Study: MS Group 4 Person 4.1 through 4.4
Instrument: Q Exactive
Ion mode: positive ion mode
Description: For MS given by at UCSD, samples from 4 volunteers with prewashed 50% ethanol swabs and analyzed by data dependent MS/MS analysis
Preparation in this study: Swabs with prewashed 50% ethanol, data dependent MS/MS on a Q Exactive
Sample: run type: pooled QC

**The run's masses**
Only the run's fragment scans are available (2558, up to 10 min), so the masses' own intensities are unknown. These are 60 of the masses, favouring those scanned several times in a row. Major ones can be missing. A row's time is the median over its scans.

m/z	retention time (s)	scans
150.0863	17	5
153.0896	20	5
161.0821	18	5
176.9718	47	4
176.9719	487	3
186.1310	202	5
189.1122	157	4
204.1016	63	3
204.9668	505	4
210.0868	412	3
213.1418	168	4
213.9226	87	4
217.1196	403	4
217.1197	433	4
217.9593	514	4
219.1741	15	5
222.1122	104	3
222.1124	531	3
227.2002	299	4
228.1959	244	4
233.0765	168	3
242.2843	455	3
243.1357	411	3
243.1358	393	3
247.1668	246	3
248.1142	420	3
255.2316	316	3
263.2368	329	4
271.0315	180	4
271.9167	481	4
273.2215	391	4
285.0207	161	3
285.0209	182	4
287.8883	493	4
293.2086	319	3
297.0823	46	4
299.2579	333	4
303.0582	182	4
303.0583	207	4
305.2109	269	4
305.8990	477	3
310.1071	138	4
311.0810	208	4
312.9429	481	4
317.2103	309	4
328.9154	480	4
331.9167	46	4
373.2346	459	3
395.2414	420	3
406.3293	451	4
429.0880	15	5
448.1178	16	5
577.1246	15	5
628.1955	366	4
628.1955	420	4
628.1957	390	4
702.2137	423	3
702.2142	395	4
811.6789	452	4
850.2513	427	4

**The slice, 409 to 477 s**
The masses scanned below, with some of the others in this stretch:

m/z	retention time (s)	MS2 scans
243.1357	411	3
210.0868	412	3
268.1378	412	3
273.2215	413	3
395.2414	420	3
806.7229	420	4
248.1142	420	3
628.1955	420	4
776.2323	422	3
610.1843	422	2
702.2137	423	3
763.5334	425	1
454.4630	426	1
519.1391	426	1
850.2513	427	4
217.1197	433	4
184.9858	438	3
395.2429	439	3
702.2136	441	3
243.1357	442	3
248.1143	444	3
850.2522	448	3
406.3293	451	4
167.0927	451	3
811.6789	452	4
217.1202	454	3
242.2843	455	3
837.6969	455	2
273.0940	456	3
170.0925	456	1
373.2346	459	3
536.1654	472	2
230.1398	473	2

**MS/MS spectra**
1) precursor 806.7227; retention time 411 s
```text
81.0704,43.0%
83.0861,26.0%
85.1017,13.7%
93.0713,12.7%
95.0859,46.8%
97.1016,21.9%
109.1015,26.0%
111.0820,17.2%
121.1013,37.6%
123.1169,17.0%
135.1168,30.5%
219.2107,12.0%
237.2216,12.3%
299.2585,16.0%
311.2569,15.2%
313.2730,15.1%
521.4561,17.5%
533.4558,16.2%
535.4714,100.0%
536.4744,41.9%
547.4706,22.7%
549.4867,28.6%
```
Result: triacylglycerol; TG 47:2; C50H92O6; [M+NH4]+. Sum composition; the individual chains are not resolved.
Annotated peaks:
  m/z 535.4714 C34H63O4+
  m/z 533.4558 C34H61O4+
  m/z 521.4561 C33H61O4+
  m/z 299.2585 C18H35O3+
  m/z 237.2216 C16H29O+
  m/z 219.2107 C16H27+
  m/z 135.1168 C10H15+
  m/z 123.1169 C9H15+
  m/z 121.1013 C9H13+
  m/z 109.1015 C8H13+
  m/z 97.1016 C7H13+
  m/z 95.0859 C7H11+
  m/z 85.1017 C6H13+
  m/z 83.0861 C6H11+
  m/z 81.0704 C6H9+

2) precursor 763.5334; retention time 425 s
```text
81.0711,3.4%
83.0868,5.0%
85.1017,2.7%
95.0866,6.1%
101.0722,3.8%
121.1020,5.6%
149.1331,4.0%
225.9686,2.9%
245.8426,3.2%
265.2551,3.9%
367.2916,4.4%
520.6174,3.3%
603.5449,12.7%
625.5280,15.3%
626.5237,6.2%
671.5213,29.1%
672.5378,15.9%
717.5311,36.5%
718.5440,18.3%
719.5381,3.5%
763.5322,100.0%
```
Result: Tentative composition C42H76NaO10+.
Annotated peaks:
  m/z 763.5322 C42H76NaO10+ (precursor)
  m/z 717.5311 C41H74NaO8+ (loss of CH2O2)
  m/z 671.5213 C40H72NaO6+ (loss of C2H4O4)
  m/z 626.5237 C39H71NaO4+•
  m/z 149.1331 C11H17+
  m/z 121.1020 C9H13+
  m/z 95.0866 C7H11+
  m/z 85.1017 C6H13+

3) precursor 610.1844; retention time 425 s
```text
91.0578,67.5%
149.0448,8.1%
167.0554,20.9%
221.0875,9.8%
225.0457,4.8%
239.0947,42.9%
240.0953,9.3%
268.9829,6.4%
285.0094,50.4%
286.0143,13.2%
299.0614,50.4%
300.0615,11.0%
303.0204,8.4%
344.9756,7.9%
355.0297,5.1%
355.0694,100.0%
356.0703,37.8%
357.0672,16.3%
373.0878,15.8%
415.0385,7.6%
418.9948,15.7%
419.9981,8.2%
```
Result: Reads as siloxane background ion.

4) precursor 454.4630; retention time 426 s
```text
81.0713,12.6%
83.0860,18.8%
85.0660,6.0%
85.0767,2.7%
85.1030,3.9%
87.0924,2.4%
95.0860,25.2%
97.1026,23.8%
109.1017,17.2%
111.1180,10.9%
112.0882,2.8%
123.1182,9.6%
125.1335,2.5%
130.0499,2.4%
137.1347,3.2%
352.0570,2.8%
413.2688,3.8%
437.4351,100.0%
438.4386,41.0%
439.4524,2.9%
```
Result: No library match. No formula scored well. Fragments with one fitting formula: 109.1017 C8H13+, 95.0860 C7H11+, 83.0860 C6H11+.

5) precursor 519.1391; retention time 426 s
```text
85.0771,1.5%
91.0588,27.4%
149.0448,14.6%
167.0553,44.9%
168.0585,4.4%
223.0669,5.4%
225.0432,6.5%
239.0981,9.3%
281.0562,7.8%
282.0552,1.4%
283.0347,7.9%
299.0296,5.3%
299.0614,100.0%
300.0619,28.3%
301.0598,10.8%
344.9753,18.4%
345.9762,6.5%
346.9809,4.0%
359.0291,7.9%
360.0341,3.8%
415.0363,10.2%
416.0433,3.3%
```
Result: Reads as siloxane background ion.

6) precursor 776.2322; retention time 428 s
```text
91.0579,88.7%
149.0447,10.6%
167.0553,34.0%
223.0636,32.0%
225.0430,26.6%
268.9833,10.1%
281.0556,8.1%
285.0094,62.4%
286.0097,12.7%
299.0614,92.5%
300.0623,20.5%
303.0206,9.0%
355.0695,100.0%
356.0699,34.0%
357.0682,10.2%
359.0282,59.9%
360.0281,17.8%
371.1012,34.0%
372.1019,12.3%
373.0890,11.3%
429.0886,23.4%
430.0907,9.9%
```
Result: Reads as siloxane background ion.

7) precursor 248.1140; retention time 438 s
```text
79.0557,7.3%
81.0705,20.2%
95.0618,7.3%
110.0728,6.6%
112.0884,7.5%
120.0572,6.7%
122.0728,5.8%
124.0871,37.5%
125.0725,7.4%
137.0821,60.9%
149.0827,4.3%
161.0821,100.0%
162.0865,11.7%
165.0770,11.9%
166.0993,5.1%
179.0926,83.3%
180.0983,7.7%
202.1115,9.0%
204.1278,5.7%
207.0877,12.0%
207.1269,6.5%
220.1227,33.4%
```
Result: Tentative composition C11H14N5O2+.
Annotated peaks:
  m/z 207.0877 C9H11N4O2+ (loss of C2H3N)
  m/z 179.0926 C8H11N4O+ (loss of C3H3NO)
  m/z 165.0770 C7H9N4O+ (loss of C4H5NO)
  m/z 161.0821 C8H9N4+ (loss of C3H5NO2)
  m/z 149.0827 C7H9N4+ (loss of C4H5NO2)
  m/z 137.0821 C6H9N4+
  m/z 124.0871 C6H10N3+
  m/z 81.0705 C6H9+

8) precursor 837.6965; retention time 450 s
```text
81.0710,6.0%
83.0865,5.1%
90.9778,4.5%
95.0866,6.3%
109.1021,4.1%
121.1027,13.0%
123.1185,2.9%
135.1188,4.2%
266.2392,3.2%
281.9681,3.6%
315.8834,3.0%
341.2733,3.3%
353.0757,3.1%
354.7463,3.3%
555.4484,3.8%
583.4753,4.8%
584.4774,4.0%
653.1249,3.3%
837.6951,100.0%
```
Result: Tentative composition C54H93O6+.

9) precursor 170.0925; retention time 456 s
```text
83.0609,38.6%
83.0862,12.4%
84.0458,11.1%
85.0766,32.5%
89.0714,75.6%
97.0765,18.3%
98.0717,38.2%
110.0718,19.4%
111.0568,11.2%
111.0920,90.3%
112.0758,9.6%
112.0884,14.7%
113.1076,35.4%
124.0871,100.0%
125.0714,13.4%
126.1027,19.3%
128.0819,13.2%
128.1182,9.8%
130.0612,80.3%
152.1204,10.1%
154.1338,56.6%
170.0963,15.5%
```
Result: Likely formula C7H11N3O2 ([M+H]+, ion C7H12N3O2+).
Annotated peaks:
  m/z 130.0612 C4H8N3O2+ (loss of C3H4)
  m/z 128.0819 C5H10N3O+ (loss of C2H2O)
  m/z 126.1027 C6H12N3+ (loss of CO2)
  m/z 125.0714 C6H9N2O+ (loss of CH3NO)
  m/z 124.0871 C6H10N3+ (loss of CH2O2)
  m/z 112.0758 C6H10NO+ (loss of CH2N2O)
  m/z 111.0920 C6H11N2+ (loss of CHNO2)
  m/z 110.0718 C5H8N3+ (loss of C2H4O2)
  m/z 98.0717 C4H8N3+ (loss of C3H4O2)
  m/z 97.0765 C5H9N2+ (loss of C2H3NO2)
  m/z 89.0714 C3H9N2O+ (loss of C4H3NO)
  m/z 85.0766 C4H9N2+ (loss of C3H3NO2)
  m/z 83.0862 C6H11+ (loss of CHN3O2)
  m/z 83.0609 C4H7N2+ (loss of C3H5NO2)

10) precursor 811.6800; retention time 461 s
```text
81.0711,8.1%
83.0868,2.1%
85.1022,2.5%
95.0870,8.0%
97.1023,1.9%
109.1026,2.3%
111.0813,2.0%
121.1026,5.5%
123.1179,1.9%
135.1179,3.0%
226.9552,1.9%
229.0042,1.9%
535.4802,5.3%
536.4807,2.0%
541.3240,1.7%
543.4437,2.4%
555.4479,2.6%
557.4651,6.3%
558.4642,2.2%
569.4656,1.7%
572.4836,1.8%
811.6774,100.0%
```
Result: Ion formula C50H92NaO6+; adduct and structure open. This ion alone may not settle the call.

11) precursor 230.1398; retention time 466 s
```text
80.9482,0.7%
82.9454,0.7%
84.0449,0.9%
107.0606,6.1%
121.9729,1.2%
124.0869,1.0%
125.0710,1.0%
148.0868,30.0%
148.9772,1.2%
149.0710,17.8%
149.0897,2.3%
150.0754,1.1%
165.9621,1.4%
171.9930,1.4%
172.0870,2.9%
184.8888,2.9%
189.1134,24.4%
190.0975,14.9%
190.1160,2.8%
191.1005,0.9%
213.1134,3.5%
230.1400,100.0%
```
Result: Ion formula C12H16N5+; adduct and structure open.
Annotated peaks:
  m/z 230.1400 C12H16N5+ (precursor)
  m/z 213.1134 C12H13N4+ (loss of NH3)
  m/z 189.1134 C10H13N4+ (loss of C2H3N)
  m/z 172.0870 C10H10N3+ (loss of C2H6N2)
  m/z 148.0868 C8H10N3+ (loss of C4H6N2)
  m/z 107.0606 C6H7N2+

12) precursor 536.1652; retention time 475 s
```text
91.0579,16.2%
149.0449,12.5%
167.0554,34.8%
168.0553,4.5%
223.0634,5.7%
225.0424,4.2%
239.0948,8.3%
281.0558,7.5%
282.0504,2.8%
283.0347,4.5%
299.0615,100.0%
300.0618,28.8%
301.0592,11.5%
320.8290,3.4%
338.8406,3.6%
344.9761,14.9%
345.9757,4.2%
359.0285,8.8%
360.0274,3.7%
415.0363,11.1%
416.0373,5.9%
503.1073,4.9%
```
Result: Reads as siloxane background ion.

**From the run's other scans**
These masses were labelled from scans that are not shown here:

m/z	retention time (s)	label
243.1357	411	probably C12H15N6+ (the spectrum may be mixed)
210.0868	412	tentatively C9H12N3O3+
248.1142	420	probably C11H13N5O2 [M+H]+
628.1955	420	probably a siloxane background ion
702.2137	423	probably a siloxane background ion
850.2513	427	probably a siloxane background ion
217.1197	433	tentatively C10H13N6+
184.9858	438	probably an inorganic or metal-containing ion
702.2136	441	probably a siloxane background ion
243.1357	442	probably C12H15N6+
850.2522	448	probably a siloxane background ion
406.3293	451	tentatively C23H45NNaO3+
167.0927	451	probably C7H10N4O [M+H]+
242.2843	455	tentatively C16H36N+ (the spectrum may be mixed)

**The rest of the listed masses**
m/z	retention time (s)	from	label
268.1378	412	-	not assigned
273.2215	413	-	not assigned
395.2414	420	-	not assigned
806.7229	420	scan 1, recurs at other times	TG 47:2, C50H92O6 [M+NH4]+ (perhaps background, or a peak's tail)
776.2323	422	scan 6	probably a siloxane background ion
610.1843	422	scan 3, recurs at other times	probably a siloxane background ion (perhaps background, or a peak's tail)
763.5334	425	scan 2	tentatively C42H76NaO10+
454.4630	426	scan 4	not assigned
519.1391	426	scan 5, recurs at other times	probably a siloxane background ion (perhaps background, or a peak's tail)
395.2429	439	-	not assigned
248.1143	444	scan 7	tentatively C11H14N5O2+
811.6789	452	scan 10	probably C50H92NaO6+
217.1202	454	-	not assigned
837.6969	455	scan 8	tentatively C54H93O6+
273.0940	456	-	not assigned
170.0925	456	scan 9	probably C7H11N3O2 [M+H]+
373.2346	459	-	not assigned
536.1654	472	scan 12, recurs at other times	probably a siloxane background ion (perhaps background, or a peak's tail)
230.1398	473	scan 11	C12H16N5+